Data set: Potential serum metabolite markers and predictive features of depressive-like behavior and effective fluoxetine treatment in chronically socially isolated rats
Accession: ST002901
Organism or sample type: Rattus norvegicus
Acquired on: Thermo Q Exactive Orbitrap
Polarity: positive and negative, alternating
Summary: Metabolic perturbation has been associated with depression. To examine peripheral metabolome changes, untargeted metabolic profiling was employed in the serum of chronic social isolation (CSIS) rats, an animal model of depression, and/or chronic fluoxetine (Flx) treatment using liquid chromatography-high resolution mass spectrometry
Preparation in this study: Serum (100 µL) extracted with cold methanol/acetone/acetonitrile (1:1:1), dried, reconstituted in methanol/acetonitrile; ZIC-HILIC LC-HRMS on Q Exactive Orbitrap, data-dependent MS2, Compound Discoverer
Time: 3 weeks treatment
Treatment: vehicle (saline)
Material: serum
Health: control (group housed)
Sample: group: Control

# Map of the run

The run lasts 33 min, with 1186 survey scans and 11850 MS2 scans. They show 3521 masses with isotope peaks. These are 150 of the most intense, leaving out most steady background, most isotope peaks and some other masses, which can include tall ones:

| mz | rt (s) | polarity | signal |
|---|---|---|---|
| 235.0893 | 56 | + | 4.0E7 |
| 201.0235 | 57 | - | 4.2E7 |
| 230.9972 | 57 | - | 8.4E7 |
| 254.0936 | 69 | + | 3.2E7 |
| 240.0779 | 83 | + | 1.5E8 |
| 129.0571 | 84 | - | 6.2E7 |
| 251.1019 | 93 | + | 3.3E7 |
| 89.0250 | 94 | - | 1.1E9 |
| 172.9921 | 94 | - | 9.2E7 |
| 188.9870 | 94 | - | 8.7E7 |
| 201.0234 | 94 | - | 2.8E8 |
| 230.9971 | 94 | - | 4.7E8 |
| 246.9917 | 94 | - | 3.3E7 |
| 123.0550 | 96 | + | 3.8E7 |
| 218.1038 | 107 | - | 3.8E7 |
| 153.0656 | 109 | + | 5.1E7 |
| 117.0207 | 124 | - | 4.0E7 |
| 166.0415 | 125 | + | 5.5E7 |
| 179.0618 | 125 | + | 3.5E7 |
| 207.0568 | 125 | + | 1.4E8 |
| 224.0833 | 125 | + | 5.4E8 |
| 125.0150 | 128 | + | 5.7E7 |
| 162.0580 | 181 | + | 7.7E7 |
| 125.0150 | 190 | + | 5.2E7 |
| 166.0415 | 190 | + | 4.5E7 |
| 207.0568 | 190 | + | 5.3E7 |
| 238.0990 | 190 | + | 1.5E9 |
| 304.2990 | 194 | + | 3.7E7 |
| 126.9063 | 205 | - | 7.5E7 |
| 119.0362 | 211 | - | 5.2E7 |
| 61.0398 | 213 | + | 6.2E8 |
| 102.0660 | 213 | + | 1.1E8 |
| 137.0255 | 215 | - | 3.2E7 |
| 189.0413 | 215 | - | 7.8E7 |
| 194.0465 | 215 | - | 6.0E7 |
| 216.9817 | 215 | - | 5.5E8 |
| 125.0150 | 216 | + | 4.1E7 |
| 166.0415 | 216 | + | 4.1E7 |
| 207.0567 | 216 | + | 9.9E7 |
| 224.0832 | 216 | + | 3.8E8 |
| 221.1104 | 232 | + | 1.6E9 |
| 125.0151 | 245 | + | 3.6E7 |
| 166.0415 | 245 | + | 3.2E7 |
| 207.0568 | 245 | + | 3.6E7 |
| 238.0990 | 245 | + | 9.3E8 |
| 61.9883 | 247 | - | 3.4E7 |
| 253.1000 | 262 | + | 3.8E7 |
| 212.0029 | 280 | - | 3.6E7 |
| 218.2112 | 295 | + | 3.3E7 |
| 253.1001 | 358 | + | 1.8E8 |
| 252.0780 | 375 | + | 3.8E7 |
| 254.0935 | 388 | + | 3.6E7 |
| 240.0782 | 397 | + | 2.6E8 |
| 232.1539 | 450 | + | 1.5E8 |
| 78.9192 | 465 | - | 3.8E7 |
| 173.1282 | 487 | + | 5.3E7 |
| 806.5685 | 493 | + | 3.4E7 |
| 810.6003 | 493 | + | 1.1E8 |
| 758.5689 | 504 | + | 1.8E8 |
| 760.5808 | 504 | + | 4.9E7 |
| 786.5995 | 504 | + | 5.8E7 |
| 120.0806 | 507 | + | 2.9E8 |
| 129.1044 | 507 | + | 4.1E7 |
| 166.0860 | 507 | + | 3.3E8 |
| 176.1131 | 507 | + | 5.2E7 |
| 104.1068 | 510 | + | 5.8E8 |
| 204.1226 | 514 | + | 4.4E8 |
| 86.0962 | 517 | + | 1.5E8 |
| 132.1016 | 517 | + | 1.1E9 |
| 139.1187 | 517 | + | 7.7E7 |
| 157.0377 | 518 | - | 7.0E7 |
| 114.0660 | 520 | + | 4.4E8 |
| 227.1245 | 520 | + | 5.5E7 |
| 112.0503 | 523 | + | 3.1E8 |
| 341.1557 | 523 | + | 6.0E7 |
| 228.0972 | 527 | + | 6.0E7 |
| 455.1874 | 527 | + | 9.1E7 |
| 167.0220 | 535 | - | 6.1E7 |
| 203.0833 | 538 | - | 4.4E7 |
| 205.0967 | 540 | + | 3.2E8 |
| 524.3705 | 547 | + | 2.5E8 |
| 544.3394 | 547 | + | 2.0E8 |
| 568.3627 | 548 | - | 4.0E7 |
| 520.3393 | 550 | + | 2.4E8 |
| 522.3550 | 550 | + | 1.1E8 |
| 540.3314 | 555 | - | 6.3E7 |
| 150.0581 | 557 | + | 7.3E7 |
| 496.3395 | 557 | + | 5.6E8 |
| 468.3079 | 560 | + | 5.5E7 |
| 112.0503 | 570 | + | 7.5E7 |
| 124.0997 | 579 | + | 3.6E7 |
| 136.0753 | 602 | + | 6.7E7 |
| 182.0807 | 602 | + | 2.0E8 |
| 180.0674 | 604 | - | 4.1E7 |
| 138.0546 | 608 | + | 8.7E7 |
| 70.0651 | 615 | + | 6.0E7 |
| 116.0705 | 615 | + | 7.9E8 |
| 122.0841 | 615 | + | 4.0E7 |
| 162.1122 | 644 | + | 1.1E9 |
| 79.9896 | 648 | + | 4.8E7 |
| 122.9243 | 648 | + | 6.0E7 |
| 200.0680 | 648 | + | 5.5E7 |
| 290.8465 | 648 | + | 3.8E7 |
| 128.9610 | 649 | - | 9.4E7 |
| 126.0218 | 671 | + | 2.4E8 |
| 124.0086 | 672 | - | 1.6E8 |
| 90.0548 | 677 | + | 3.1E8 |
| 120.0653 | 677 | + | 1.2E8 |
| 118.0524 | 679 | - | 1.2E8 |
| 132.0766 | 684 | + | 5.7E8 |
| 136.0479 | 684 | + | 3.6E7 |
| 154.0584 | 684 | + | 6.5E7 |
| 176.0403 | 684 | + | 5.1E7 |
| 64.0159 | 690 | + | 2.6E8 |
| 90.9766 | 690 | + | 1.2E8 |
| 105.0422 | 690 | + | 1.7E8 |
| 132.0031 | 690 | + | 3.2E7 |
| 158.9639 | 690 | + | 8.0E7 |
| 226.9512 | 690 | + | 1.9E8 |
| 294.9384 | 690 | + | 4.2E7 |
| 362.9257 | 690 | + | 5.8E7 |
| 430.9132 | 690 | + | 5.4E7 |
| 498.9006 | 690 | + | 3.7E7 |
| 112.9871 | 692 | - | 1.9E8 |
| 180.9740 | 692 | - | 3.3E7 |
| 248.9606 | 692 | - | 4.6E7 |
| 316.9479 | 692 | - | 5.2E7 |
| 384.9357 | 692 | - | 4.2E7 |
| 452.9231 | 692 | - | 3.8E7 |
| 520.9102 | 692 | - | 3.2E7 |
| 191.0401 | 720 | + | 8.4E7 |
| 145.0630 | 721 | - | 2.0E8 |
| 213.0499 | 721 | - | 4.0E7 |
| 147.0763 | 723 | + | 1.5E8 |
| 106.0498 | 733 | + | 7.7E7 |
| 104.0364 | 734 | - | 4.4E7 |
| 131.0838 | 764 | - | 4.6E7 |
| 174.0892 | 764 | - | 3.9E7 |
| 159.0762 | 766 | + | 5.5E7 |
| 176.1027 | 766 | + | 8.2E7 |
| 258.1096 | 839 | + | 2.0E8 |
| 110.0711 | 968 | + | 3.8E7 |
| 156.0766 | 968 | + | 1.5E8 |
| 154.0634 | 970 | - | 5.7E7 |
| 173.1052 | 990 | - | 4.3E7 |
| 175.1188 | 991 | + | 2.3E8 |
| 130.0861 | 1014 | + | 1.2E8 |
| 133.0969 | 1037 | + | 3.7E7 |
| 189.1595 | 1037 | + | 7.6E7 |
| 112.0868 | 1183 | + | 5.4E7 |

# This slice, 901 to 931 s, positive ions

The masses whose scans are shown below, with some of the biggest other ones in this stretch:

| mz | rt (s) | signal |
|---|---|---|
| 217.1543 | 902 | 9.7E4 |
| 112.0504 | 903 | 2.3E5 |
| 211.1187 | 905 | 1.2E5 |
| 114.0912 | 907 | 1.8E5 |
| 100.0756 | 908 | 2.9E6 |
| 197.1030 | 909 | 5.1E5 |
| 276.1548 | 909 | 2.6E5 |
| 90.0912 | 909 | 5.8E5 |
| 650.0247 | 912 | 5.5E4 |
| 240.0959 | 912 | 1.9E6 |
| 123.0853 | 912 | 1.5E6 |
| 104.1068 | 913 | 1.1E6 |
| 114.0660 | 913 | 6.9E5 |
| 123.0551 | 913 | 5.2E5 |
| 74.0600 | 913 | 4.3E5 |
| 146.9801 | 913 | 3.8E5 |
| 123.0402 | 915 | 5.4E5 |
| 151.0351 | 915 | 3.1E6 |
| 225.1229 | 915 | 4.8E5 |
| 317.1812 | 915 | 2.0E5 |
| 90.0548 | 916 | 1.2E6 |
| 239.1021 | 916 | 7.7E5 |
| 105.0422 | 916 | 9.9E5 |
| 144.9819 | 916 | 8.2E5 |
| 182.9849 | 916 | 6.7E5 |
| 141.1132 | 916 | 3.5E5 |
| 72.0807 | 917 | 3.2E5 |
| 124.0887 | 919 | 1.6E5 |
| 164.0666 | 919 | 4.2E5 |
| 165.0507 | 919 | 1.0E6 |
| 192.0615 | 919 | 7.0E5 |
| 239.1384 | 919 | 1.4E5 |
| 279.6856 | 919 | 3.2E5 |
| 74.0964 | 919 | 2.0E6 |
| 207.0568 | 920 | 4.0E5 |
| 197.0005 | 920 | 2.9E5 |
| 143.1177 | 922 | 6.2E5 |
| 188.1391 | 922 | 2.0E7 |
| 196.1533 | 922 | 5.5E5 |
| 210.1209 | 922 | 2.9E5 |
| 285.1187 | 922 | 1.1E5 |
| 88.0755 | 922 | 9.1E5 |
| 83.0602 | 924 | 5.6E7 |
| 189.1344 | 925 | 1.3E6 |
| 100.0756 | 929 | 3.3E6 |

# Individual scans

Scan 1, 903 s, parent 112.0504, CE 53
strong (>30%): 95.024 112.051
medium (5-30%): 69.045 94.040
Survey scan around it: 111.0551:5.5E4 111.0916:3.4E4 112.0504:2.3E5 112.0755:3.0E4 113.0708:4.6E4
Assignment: [M+H]+ of C4H5N3O; probably Cytosine, N=c1ccnc(O)[nH]1 or a near isomer.
Ranked candidates for C4H5N3O [M+H]+: Cytosine, N=c1ccnc(O)[nH]1, p=45% | none of these, p=55%
Assigned peaks: m/z 112.051 C4H6N3O+ precursor | m/z 95.024 C4H3N2O+ | m/z 94.040 C4H4N3+ | m/z 69.045 C3H5N2+

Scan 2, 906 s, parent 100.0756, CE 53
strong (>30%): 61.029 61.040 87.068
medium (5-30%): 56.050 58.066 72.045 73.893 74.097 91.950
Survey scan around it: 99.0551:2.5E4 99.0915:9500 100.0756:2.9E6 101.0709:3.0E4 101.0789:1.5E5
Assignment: The ion is C5H10NO+. Much of the strong signal is not assigned to this ion.

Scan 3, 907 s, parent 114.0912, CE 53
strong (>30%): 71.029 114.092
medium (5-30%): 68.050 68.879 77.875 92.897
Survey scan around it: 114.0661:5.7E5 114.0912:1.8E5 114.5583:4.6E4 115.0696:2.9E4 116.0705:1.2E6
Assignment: Ion formula probably C6H12NO+. The spectrum may be mixed.

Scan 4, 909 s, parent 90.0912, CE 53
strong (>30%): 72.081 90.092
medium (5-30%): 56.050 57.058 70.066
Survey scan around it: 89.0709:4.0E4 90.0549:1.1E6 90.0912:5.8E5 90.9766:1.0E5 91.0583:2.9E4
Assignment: Tentatively Dimethylethanolamine, CN(C)CCO (C4H11NO, [M+H]+). Likely class: Organonitrogen compounds. The spectrum may be mixed.
Ranked candidates for C4H11NO [M+H]+: Dimethylethanolamine, CN(C)CCO, p=58% | none of these, p=42%
Assigned peaks: m/z 90.092 C4H12NO+ precursor | m/z 72.081 C4H10N+ | m/z 56.050 C3H6N+

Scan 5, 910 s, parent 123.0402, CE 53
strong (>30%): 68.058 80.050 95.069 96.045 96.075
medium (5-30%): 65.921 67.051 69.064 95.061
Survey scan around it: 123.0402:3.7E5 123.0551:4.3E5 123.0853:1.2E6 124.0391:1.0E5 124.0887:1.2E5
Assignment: No formula scored well. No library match. The spectrum may be mixed.

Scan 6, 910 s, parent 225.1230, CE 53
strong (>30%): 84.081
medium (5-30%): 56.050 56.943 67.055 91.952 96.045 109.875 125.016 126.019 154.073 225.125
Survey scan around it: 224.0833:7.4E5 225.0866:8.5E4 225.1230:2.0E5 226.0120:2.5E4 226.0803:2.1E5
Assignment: The ion is C11H17N2O3+.
Ranked candidates: 2-amino-6-(3-hydroxypyridin-1-ium-1-yl)hexanoic acid, NC(CCCC[n+]1cccc(O)c1)C(=O)O as [M]+, p=22% | NC(CCCCn1ccc(=O)cc1)C(=O)O as [M+H]+ (in silico), p=6% | none of these, p=72%
Assigned peaks: m/z 225.125 C11H17N2O3+ precursor | m/z 126.019 C5H4NO3+ | m/z 96.045 C5H6NO+ | m/z 84.081 C5H10N+ | m/z 67.055 C5H7+ | m/z 56.050 C3H6N+

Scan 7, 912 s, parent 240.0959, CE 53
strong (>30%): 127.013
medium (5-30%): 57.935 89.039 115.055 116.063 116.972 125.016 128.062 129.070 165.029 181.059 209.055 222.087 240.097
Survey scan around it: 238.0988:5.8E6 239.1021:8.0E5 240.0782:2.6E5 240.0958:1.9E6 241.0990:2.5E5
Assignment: The ion is C13H17ClNO+. The selected precursor is its M+2 isotope peak.

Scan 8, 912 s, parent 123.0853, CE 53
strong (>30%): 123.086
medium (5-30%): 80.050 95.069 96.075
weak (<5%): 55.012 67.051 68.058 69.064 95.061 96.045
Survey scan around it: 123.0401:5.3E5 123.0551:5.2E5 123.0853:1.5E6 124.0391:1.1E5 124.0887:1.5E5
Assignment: Precursor loses HCN to 96.075. No formula scored well. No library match.

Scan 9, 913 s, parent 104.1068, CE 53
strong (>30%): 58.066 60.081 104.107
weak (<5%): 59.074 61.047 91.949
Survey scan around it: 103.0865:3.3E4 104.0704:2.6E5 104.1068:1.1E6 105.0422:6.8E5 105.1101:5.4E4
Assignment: Tentatively Choline, C[N+](C)(C)CCO (C5H14NO, [M]+). Likely class: Organonitrogen compounds.
Ranked candidates for C5H14NO [M]+: Choline, C[N+](C)(C)CCO, p=59% | none of these, p=41%
Assigned peaks: m/z 104.107 C5H14NO+ precursor | m/z 60.081 C3H10N+ | m/z 58.066 C3H8N+

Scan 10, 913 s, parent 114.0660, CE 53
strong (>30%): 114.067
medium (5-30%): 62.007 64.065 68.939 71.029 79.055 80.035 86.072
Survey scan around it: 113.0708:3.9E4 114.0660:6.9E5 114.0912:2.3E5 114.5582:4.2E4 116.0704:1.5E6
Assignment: Ion formula probably C4H8N3O+. A better scan would help confirm this.

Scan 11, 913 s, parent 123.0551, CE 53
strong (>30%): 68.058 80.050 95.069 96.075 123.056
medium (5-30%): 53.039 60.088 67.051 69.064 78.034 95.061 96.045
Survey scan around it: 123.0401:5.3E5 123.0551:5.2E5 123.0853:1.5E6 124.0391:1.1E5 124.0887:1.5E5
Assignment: The ion is C6H7N2O+. The spectrum may be mixed.

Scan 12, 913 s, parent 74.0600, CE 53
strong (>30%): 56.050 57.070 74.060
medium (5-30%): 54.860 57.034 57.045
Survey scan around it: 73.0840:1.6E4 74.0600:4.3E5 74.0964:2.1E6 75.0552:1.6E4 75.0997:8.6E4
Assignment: C3H8NO+; most likely C3H7NO as [M+H]+. No structure assigned. The spectrum may be mixed.
Ranked candidates for C3H7NO [M+H]+: Aminoacetone, CC(=O)CN, p=51% | none of these, p=49%
Assigned peaks: m/z 74.060 C3H8NO+ precursor | m/z 57.034 C3H5O+ | m/z 56.050 C3H6N+

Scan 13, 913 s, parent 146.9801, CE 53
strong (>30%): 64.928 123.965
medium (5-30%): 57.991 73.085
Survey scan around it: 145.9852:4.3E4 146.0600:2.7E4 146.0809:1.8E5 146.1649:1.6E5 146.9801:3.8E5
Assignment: Likely inorganic or metal-containing ion.

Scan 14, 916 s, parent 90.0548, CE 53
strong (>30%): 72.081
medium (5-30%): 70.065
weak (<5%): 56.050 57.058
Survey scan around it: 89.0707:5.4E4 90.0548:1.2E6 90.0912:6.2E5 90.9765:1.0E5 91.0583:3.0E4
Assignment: The ion is C3H8NO2+. Much of the strong signal is not assigned to this ion.

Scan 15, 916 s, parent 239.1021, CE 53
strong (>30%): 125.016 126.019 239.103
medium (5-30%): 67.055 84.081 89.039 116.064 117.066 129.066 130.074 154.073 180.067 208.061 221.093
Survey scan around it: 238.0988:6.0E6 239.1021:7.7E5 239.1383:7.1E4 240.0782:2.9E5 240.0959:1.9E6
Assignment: The ion is C13H17ClNO+. The selected precursor is its M+1 isotope peak.

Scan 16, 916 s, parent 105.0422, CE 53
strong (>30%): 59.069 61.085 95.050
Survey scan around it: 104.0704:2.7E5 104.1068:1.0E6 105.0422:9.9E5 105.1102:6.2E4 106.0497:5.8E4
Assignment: The ion is C4H6N2Na+. Another ion of the same compound would help confirm this.

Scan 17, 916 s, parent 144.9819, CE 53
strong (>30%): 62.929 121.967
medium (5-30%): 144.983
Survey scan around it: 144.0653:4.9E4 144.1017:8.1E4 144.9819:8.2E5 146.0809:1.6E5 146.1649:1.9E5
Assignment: Likely inorganic or metal-containing ion.

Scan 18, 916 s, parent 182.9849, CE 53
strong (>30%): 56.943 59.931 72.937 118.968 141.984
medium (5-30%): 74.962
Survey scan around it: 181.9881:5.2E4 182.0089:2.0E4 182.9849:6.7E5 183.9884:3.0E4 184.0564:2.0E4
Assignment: Likely inorganic or metal-containing ion.

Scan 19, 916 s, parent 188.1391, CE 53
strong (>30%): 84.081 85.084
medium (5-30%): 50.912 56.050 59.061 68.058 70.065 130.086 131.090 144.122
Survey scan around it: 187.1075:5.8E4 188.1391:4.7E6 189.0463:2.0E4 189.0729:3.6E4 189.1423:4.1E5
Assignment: The ion is C8H18N3O2+. Much of the strong signal is not assigned to this ion.

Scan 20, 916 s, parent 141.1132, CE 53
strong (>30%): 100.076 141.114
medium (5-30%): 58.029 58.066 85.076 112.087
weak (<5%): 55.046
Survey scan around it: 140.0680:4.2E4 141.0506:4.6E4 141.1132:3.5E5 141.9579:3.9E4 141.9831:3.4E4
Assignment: The ion is C6H13N4+. Much of the strong signal is not assigned to this ion.

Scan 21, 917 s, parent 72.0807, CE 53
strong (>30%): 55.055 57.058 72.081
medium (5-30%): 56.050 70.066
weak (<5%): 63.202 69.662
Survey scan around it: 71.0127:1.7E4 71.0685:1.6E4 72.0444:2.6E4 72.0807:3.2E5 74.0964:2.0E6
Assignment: The ion is C4H10N+.
Assigned peaks: m/z 72.081 C4H10N+ precursor | m/z 56.050 C3H6N+ | m/z 55.055 C4H7+

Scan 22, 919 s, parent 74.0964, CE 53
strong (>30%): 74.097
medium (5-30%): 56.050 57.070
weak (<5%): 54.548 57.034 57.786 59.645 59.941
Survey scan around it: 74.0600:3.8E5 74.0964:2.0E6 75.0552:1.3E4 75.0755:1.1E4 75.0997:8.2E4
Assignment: The ion is C4H12N+.

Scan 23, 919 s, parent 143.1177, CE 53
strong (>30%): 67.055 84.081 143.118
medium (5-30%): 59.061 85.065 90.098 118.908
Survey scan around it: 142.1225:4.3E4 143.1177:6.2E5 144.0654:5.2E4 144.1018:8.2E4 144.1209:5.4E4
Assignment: C7H15N2O+; most likely C7H14N2O as [M+H]+. No structure assigned.
Assigned peaks: m/z 143.118 C7H15N2O+ precursor | m/z 85.065 C5H9O+ | m/z 84.081 C5H10N+ | m/z 67.055 C5H7+ | m/z 59.061 C2H7N2+

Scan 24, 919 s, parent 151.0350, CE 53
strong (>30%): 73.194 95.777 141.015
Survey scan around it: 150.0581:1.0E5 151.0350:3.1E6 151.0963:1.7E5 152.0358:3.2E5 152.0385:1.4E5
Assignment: Likely magnesium adduct ion: MgC5H7N2O2+. A better scan would help confirm this.

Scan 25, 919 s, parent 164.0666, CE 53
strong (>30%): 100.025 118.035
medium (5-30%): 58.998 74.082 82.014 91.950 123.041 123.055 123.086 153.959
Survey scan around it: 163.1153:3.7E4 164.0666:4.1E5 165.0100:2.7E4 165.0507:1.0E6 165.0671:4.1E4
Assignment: Likely magnesium adduct ion: MgC6H10N3O+.

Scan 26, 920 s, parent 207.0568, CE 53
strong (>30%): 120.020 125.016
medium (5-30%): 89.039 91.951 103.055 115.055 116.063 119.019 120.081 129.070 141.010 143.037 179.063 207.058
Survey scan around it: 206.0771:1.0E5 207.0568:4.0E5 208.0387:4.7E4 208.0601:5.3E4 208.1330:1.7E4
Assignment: Precursor loses CO to 179.063. No formula scored well. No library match.

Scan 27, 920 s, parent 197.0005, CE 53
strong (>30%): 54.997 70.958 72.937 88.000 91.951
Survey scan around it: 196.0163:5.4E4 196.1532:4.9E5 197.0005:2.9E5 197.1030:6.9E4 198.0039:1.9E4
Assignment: Likely inorganic or metal-containing ion.

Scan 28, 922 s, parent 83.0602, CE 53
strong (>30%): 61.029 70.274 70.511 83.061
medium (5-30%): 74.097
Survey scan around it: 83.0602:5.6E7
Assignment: C4H7N2+; most likely C4H6N2 as [M+H]+. No structure assigned. Much of the strong signal is not assigned to this ion.

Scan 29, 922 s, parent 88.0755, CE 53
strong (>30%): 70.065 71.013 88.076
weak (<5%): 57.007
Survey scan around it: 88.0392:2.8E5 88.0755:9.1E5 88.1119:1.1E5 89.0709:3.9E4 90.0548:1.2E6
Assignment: C4H10NO+; most likely C4H9NO as [M+H]+. No structure assigned.

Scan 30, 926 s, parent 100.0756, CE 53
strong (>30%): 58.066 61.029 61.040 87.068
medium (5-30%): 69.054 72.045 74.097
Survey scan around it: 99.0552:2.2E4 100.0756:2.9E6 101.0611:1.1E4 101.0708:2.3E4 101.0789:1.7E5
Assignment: The ion is C5H10NO+. Much of the strong signal is not assigned to this ion.

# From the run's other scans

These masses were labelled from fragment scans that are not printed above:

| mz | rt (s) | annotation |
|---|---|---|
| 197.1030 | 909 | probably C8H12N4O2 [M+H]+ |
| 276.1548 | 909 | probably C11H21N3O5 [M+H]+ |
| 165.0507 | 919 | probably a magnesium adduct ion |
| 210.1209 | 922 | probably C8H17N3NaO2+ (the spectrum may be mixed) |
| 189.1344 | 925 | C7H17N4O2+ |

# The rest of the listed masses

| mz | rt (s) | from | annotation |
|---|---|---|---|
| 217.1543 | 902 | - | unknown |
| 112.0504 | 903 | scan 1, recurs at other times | likely Cytosine or an isomer, C4H5N3O [M+H]+ (perhaps background, or a peak's tail) |
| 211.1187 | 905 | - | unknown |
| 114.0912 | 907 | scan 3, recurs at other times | tentatively C6H12NO+ (the spectrum may be mixed) (perhaps background, or a peak's tail) |
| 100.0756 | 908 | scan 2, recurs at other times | probably C5H10NO+ (the spectrum may be mixed) (perhaps background, or a peak's tail) |
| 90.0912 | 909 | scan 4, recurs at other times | tentatively Dimethylethanolamine, C4H11NO [M+H]+ (the spectrum may be mixed) (perhaps background, or a peak's tail) |
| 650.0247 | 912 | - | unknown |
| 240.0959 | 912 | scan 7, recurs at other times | perhaps an isotope peak of C13H17ClNO+ (perhaps background, or a peak's tail) |
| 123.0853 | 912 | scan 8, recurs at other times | unknown (perhaps background, or a peak's tail) |
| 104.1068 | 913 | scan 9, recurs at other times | tentatively Choline, C5H14NO [M]+ (perhaps background, or a peak's tail) |
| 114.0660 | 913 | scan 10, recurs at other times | tentatively C4H8N3O+ (perhaps background, or a peak's tail) |
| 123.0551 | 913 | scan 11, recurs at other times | probably C6H7N2O+ (the spectrum may be mixed) (perhaps background, or a peak's tail) |
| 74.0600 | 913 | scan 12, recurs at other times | probably C3H7NO [M+H]+ (the spectrum may be mixed) (perhaps background, or a peak's tail) |
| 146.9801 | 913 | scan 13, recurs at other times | probably an inorganic or metal-containing ion (perhaps background, or a peak's tail) |
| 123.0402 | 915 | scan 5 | unknown |
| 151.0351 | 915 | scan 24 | probably a magnesium adduct ion |
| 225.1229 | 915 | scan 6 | C11H17N2O3+ |
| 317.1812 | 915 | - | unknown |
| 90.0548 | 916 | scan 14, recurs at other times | probably C3H8NO2+ (the spectrum may be mixed) (perhaps background, or a peak's tail) |
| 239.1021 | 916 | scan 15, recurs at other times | perhaps an isotope peak of C13H17ClNO+ (perhaps background, or a peak's tail) |
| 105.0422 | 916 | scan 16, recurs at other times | probably C4H6N2Na+ (perhaps background, or a peak's tail) |
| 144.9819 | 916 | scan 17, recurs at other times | probably an inorganic or metal-containing ion (perhaps background, or a peak's tail) |
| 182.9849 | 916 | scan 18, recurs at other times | probably an inorganic or metal-containing ion (perhaps background, or a peak's tail) |
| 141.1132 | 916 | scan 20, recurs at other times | probably C6H13N4+ (the spectrum may be mixed) (perhaps background, or a peak's tail) |
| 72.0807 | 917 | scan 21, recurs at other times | C4H10N+ (perhaps background, or a peak's tail) |
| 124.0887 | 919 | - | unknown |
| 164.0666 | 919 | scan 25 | probably a magnesium adduct ion |
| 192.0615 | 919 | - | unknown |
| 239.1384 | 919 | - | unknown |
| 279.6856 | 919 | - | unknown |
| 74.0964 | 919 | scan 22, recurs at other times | probably C4H12N+ (perhaps background, or a peak's tail) |
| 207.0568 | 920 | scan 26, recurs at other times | unknown (perhaps background, or a peak's tail) |
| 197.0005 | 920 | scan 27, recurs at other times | probably an inorganic or metal-containing ion (perhaps background, or a peak's tail) |
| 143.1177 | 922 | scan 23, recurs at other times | probably C7H14N2O [M+H]+ (perhaps background, or a peak's tail) |
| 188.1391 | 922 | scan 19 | probably C8H18N3O2+ (the spectrum may be mixed) |
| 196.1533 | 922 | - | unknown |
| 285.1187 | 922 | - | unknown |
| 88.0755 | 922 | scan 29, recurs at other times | probably C4H9NO [M+H]+ (perhaps background, or a peak's tail) |
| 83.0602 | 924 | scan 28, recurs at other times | probably C4H6N2 [M+H]+ (the spectrum may be mixed) (perhaps background, or a peak's tail) |
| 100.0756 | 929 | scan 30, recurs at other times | probably C5H10NO+ (the spectrum may be mixed) (perhaps background, or a peak's tail) |